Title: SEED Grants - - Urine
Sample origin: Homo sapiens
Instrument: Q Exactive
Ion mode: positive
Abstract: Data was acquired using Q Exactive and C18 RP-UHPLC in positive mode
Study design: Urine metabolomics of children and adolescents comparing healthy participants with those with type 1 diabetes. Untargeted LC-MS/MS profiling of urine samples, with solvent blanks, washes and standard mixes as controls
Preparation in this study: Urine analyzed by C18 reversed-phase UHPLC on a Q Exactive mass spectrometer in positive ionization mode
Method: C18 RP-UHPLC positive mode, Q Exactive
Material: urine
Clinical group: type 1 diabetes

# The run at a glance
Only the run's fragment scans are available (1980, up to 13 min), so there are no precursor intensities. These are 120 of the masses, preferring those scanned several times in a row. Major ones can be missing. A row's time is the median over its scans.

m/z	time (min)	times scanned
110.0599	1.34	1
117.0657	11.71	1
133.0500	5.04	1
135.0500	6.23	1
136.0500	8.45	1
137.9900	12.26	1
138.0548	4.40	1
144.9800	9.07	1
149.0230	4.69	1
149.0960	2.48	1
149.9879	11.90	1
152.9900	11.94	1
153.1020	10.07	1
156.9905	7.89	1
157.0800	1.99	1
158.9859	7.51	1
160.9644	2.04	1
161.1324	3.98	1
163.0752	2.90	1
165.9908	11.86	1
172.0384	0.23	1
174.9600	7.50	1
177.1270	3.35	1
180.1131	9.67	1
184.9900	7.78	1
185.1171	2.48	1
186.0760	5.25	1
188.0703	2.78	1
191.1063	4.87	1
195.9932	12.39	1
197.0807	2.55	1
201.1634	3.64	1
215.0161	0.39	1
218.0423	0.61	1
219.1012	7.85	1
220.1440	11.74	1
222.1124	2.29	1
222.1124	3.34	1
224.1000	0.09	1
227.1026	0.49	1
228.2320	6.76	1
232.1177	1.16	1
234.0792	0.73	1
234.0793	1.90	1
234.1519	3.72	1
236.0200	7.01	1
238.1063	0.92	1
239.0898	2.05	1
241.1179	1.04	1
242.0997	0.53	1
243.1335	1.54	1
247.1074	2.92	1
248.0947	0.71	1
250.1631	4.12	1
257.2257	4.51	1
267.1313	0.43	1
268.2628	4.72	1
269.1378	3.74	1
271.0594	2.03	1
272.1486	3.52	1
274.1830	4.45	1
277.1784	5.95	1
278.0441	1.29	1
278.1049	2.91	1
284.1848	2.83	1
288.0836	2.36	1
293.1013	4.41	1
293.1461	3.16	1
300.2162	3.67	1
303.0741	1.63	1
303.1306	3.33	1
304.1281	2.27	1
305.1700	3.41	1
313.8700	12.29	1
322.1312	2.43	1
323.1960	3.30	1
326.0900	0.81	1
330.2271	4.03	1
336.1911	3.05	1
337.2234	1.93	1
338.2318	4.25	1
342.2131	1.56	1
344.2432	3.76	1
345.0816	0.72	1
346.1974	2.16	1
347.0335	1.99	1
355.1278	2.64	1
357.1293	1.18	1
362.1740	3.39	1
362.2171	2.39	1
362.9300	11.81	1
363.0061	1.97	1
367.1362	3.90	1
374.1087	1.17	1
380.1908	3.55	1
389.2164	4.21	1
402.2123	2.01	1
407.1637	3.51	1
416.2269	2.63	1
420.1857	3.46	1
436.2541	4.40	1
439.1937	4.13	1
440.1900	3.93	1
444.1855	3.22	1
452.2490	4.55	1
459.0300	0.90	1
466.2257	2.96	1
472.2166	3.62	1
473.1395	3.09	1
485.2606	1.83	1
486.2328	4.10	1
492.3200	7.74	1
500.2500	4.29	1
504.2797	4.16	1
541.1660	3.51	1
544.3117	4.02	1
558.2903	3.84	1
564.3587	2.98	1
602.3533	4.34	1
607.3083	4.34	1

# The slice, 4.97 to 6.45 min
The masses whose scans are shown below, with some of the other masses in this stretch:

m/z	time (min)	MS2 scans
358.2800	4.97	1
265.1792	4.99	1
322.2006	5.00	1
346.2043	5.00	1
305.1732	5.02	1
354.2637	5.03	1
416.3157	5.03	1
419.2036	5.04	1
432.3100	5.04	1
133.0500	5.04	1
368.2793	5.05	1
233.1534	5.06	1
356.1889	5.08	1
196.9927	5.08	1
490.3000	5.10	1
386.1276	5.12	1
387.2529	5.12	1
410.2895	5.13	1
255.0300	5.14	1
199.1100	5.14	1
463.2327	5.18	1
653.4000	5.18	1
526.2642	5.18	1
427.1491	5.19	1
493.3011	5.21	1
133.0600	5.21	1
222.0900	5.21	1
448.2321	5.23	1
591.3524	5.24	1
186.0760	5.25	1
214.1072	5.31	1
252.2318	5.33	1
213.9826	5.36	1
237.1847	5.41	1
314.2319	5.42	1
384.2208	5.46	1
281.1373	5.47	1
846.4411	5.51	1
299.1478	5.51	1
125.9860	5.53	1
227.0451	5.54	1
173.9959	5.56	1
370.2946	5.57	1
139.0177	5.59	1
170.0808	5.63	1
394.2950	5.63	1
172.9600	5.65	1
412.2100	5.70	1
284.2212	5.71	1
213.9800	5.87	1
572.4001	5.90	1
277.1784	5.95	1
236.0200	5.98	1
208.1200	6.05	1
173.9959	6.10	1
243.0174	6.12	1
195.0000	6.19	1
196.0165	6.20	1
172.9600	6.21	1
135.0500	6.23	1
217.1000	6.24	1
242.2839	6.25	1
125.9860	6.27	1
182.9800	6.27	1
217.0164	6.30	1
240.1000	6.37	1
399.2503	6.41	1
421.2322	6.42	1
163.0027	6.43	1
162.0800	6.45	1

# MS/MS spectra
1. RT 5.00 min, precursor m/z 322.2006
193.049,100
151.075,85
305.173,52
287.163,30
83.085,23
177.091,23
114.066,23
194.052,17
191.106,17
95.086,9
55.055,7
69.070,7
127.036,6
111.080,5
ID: Assigned ions: 193.049 C10H9O4+, 151.075 C9H11O2+. C18H28NO4+; most likely C18H24O4 as [M+NH4]+. No structure assigned. Confidence 0.92.
Candidates for C18H24O4 [M+NH4]+, with the chance of each: CC(=CCCC1(C)CCc2cc(O)c(C)c(C)c2O1)C(=O)O (in silico) (15%); none of these (85%)

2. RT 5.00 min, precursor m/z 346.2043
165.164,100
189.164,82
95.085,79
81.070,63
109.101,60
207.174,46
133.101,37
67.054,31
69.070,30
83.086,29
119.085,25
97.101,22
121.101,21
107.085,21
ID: Fragments: 207.174 C14H23O+, 189.164 C14H21+, 165.164 C12H21+, 109.101 C8H13+, 95.085 C7H11+, 81.070 C6H9+. Composition C17H32NO4S+; not identified further. Confidence 0.97.

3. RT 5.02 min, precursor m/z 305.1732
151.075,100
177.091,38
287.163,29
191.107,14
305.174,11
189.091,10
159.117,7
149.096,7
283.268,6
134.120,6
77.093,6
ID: Appears at about the same time as scan 1, and the two masses fit one molecule, C18H24O4, as [M+NH4]+ there and [M+H]+ here. That would make the ion C18H25O4+.

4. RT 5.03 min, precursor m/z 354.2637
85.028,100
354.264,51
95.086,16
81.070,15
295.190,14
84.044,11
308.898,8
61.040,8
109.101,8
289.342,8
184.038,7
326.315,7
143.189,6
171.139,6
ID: Fragment formulas: 295.190 C17H27O4+, 95.086 C7H11+, 85.028 C4H5O2+, 81.070 C6H9+. Composition C20H36NO4+; not identified further. Confidence 1.00. Class: Fatty Acyls.

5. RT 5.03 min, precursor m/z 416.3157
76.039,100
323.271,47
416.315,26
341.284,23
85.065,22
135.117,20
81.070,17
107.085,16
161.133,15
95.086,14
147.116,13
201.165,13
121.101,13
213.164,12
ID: Losses from the precursor: C2H5NO2 to 341.284. Fragment formulas: 341.284 C24H37O+, 135.117 C10H15+, 85.065 C5H9O+, 76.039 C2H6NO2+. Likely Glycolithocholic acid, CC(CCC(=O)NCC(=O)O)C1CCC2C3CCC4CC(O)CCC4(C)C3CCC12C (C26H43NO4, [M+H-H2O]+). Confidence 0.82. Class: Steroids and steroid derivatives.
Candidates for C26H43NO4 [M+H-H2O]+, with the chance of each: Glycolithocholic acid, CC(CCC(=O)NCC(=O)O)C1CCC2C3CCC4CC(O)CCC4(C)C3CCC12C (82%); none of these (18%)

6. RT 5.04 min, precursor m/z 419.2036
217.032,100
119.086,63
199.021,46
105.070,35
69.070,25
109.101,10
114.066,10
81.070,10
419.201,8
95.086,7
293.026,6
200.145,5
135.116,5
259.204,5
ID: Assigned ions: 217.032 C6H10NaO7+, 119.086 C9H11+. C21H32NaO7+; most likely C21H32O7 as [M+Na]+. No structure assigned. Confidence 0.94.

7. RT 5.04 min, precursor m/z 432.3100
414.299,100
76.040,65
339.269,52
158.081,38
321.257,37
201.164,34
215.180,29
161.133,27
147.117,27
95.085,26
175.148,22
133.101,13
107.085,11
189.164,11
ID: Losses: H2O (water) to 414.299. [M+H-H2O]+, C26H43NO5, CC(CCC(=O)NCC(=O)O)C1CCC2C3C(O)CC4CC(O)CCC4(C)C3CCC12C, Glycoursodeoxycholic acid [level 2]. Belongs to Lipids and lipid-like molecules > Steroids and steroid derivatives.

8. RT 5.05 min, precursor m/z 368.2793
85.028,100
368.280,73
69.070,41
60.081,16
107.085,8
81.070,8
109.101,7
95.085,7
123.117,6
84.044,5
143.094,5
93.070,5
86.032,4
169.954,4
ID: Fragments: 109.101 C8H13+, 107.085 C8H11+, 85.028 C4H5O2+, 81.070 C6H9+, 69.070 C5H9+, 60.081 C3H10N+. Composition C21H38NO4+; not identified further. Confidence 1.00.

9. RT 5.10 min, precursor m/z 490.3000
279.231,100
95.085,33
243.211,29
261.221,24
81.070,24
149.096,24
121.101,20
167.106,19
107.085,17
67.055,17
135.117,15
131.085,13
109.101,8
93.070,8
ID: Assigned ions: 279.231 C18H31O2+, 261.221 C18H29O+, 243.211 C18H27+, 149.096 C10H13O+, 95.085 C7H11+, 81.070 C6H9+. C24H44NO9+; most likely C24H40O9 as [M+NH4]+. No structure assigned. Confidence 0.97. Class: Fatty Acyls.

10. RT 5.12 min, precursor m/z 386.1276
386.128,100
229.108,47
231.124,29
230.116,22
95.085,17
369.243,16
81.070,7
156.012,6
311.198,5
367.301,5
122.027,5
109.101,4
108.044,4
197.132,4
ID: Fragments: 231.124 C12H15N4O+, 229.108 C12H13N4O+, 95.085 C7H11+. C18H20N5O3S+; most likely C18H19N5O3S as [M+H]+. No structure assigned. Confidence 0.93.
Candidates for C18H19N5O3S [M+H]+, with the chance of each: Nc1ccc(S(=O)(=O)Nc2nc3ccccc3nc2N2CCOCC2)cc1 (16%); none of these (84%)

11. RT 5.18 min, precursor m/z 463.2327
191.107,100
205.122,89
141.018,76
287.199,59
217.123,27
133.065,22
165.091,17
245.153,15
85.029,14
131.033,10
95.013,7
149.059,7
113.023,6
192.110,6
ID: Fragment formulas: 287.199 C19H27O2+, 217.123 C14H17O2+, 205.122 C13H17O2+, 191.107 C12H15O2+, 141.018 C6H5O4+, 133.065 C9H9O+. Composition C25H35O8+; not identified further. Confidence 0.98.

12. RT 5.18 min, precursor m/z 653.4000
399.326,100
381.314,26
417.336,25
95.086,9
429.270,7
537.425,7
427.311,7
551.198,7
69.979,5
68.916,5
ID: Small ions: 95.086 C7H11+. Tentative formulas, best first: C34H57N2O10+ 0.24. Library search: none.

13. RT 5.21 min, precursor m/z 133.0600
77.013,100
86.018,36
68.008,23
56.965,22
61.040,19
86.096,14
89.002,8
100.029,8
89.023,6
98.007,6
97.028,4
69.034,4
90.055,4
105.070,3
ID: Small ions: 89.023 C3H5O3+. No formula scored well. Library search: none.

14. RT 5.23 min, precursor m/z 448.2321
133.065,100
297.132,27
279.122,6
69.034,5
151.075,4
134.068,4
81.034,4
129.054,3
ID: Assigned ions: 297.132 C15H21O6+, 279.122 C15H19O5+, 133.065 C9H9O+, 69.034 C4H5O+. C24H34NO7+; most likely C24H30O7 as [M+NH4]+. No structure assigned. Confidence 0.91. Class: Benzene and substituted derivatives.

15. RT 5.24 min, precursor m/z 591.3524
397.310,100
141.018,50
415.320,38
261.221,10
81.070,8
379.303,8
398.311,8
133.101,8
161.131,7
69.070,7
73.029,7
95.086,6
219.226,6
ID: Losses from the precursor: C6H8O6 to 415.320. Fragments: 415.320 C27H43O3+, 397.310 C27H41O2+, 261.221 C18H29O+, 141.018 C6H5O4+. C33H51O9+; most likely C33H50O9 as [M+H]+. No structure assigned. Confidence 0.77. Class: Steroids and steroid derivatives.

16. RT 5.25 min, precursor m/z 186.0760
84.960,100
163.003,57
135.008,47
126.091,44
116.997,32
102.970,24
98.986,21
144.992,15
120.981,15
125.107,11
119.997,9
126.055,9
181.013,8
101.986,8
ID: Composition C8H12NO4+; not identified further. This ion alone may not settle the call. Much of the strong signal is not assigned to this ion.

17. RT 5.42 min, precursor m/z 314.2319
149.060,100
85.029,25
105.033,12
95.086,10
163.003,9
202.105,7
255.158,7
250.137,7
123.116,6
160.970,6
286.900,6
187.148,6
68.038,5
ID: Tentative composition C17H32NO4+. A better scan would help confirm this. Confidence 0.75.

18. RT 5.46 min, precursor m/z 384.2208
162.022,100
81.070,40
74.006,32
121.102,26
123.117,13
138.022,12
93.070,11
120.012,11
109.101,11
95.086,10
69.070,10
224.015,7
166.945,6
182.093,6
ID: Assigned ions: 162.022 C5H8NO3S+, 81.070 C6H9+. C20H34NO4S+; most likely C20H33NO4S as [M+H]+. No structure assigned. Confidence 0.94.

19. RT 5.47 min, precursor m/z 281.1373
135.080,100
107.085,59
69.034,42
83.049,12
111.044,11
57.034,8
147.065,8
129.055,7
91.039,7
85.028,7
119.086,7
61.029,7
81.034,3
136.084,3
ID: Assigned product ions: 135.080 C9H11O+, 107.085 C8H11+, 69.034 C4H5O+. Composition C15H21O5+; not identified further. Confidence 1.00.
Candidates for C15H22O6 [M+H-H2O]+, with the chance of each: Cc1ccc(C2OC(CO)C(O)C(C(O)CO)O2)cc1C (27%); Cc1ccc(C2OCC(O)C(C(O)C(O)CO)O2)cc1C (9%); Cc1ccc(C2OCC(O)C(C(O)C(O)CO)O2)c(C)c1 (7%); none of these (57%)

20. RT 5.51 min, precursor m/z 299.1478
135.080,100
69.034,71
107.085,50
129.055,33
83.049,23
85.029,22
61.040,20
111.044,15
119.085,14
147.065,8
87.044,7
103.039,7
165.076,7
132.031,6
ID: Peaks explained: 135.080 C9H11O+, 129.055 C6H9O3+, 107.085 C8H11+, 85.029 C4H5O2+, 83.049 C5H7O+, 69.034 C4H5O+. C15H23O6+; most likely C15H22O6 as [M+H]+. No structure assigned. Confidence 0.97.
Candidates for C15H22O6 [M+H]+, with the chance of each: Cc1ccc(C2OCC(O)C(C(O)C(O)CO)O2)cc1C (14%); Cc1ccc(C2OC(CO)C(O)C(C(O)CO)O2)cc1C (11%); Cc1ccc(C2OCC(O)C(C(O)C(O)CO)O2)c(C)c1 (5%); none of these (70%)

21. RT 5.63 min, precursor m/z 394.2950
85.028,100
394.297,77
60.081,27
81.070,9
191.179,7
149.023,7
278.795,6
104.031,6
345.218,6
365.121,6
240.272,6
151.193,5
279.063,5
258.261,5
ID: Assigned product ions: 191.179 C14H23+, 85.028 C4H5O2+, 81.070 C6H9+, 60.081 C3H10N+. Composition C23H40NO4+; not identified further. Confidence 1.00. Class: Fatty Acyls.

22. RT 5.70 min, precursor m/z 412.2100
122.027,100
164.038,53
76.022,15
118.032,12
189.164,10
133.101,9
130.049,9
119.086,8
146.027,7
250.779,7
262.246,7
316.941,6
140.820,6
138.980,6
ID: Small ions: 133.101 C10H13+, 130.049 C5H8NO3+, 119.086 C9H11+. No formula scored well. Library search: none.

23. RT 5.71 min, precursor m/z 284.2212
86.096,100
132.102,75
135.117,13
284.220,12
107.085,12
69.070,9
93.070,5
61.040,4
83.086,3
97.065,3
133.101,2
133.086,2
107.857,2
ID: C16H30NO3+; most likely C16H29NO3 as [M+H]+. No structure assigned. Confidence 0.73. Class: Carboxylic acids and derivatives.

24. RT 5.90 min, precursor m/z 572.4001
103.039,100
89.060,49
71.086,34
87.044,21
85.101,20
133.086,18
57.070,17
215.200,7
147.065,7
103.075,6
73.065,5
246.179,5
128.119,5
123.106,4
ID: Fragment formulas: 103.039 C4H7O3+, 89.060 C4H9O2+. C27H58NO11+; most likely C27H54O11 as [M+NH4]+. No structure assigned. Confidence 0.99.
Candidates for C27H54O11 [M+NH4]+, with the chance of each: CCCCCCCCCOCCOCCOCCOCCOCCOCCOCCOCCOCC(=O)O (in silico) (21%); none of these (79%)

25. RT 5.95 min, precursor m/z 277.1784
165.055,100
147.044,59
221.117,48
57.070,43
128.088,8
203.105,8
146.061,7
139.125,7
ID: Assigned product ions: 221.117 C13H17O3+, 165.055 C9H9O3+, 147.044 C9H7O2+, 57.070 C4H9+. Likely 3,5-Di-tert-butyl-4-hydroxycinnamic acid, (E)-, CC(C)(C)c1cc(C=CC(=O)O)cc(C(C)(C)C)c1O (C17H24O3, [M+H]+). Confidence 0.71. Class: Cinnamic acids and derivatives.
Candidates for C17H24O3 [M+H]+, with the chance of each: 3,5-Di-tert-butyl-4-hydroxycinnamic acid, (E)-, CC(C)(C)c1cc(C=CC(=O)O)cc(C(C)(C)C)c1O (71%); 6,8-ditert-butyl-2-hydroxy-2,3-dihydrochromen-4-one, CC(C)(C)c1cc2c(c(C(C)(C)C)c1)OC(O)CC2=O (4%); none of these (25%)

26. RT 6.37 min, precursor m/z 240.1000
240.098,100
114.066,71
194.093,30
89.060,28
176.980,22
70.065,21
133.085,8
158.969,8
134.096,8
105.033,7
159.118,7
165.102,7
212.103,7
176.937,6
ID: Assigned ions: 194.093 C9H12N3O2+, 114.066 C4H8N3O+, 89.060 C4H9O2+, 70.065 C4H8N+. C10H14N3O4+; most likely C10H13N3O4 as [M+H]+. No structure assigned. Confidence 0.73.

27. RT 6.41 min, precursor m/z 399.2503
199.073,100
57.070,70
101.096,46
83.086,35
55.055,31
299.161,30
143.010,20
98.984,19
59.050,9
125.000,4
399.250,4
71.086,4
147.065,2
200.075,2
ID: Tri(butoxyethyl)phosphate, CCCCOCCOP(=O)(OCCOCCCC)OCCOCCCC; C18H39O7P, [M+H]+. No standard was run. Confidence 0.97. Class: Organic phosphoric acids and derivatives.
Candidates for C18H39O7P [M+H]+, with the chance of each: Tri(butoxyethyl)phosphate, CCCCOCCOP(=O)(OCCOCCCC)OCCOCCCC (97%); none of these (3%)

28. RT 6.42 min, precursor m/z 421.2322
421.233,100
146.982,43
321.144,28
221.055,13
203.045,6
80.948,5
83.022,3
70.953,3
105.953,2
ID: Appears at about the same time as scan 27, and together they fit one molecule, C18H39O7P, as [M+H]+ there and [M+Na]+ here. The ion is then C18H39NaO7P+.
Candidates for C18H39O7P [M+Na]+, with the chance of each: Tri(butoxyethyl)phosphate, CCCCOCCOP(=O)(OCCOCCCC)OCCOCCCC (17%); none of these (83%)

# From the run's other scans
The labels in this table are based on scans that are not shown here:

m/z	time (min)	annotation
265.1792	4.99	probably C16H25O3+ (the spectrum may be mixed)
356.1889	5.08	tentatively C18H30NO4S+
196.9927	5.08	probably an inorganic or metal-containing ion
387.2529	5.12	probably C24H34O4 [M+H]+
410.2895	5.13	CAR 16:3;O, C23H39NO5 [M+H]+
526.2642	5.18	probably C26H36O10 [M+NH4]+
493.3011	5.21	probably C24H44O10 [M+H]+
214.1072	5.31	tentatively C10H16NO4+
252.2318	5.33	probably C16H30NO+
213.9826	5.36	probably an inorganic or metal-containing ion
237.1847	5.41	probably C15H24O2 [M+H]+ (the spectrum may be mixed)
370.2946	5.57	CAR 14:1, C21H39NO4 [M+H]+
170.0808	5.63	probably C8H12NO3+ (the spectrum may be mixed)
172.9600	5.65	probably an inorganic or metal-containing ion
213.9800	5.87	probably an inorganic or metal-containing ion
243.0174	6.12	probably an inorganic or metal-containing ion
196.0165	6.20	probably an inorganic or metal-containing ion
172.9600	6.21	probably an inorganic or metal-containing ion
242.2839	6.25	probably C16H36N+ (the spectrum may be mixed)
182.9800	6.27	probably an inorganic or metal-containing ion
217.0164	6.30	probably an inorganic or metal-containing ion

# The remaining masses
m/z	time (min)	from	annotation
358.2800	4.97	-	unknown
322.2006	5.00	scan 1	probably C18H24O4 [M+NH4]+
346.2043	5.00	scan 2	C17H32NO4S+
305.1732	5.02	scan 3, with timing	probably [M+H]+ of the molecule that gives 322.2006 (C18H24O4)
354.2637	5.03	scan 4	C20H36NO4+
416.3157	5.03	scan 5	likely Glycolithocholic acid, C26H43NO4 [M+H-H2O]+
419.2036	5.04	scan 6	probably C21H32O7 [M+Na]+
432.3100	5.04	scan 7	putatively Glycoursodeoxycholic acid, C26H43NO5 [M+H-H2O]+
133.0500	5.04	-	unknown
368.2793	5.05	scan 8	C21H38NO4+
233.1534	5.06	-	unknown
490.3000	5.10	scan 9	probably C24H40O9 [M+NH4]+
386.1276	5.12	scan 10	probably C18H19N5O3S [M+H]+
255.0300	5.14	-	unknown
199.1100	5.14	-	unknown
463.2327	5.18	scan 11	C25H35O8+
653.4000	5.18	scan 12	unknown
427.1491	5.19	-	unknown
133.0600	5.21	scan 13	unknown
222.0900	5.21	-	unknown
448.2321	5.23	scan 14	probably C24H30O7 [M+NH4]+
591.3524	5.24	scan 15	probably C33H50O9 [M+H]+
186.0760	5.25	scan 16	probably C8H12NO4+ (the spectrum may be mixed)
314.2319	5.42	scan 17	tentatively C17H32NO4+
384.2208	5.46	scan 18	probably C20H33NO4S [M+H]+
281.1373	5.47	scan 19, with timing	probably [M+H-H2O]+ of the molecule that gives 299.1478 (C15H22O6)
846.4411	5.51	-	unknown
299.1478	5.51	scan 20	probably C15H22O6 [M+H]+
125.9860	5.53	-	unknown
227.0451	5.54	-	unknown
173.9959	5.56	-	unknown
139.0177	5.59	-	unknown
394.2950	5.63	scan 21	C23H40NO4+
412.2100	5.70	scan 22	unknown
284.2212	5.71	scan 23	probably C16H29NO3 [M+H]+
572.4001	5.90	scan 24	probably C27H54O11 [M+NH4]+
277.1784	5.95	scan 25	likely 3,5-Di-tert-butyl-4-hydroxycinnamic acid, (E)-, C17H24O3 [M+H]+, usually a lab contaminant
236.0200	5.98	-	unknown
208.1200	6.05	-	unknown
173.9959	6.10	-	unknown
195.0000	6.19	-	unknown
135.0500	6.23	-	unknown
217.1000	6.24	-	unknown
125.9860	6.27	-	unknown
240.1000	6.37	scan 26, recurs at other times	probably C10H13N3O4 [M+H]+ (perhaps background, or a peak's tail)
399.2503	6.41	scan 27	Tri(butoxyethyl)phosphate, C18H39O7P [M+H]+, usually a lab contaminant
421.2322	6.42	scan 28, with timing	probably [M+Na]+ of the molecule that gives 399.2503 (Tri(butoxyethyl)phosphate), usually a lab contaminant
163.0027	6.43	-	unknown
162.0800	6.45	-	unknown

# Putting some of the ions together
- At 5.00 min, 2 masses probably come from one molecule, C18H24O4: 322.2006 [M+NH4]+ and 305.1732 [M+H]+.
- At 5.51 min, 2 masses probably come from one molecule, C15H22O6: 299.1478 [M+H]+ and 281.1373 [M+H-H2O]+.
- At 6.41 min, 2 masses probably come from one molecule, Tri(butoxyethyl)phosphate (C18H39O7P), usually a lab contaminant: 399.2503 [M+H]+ and 421.2322 [M+Na]+.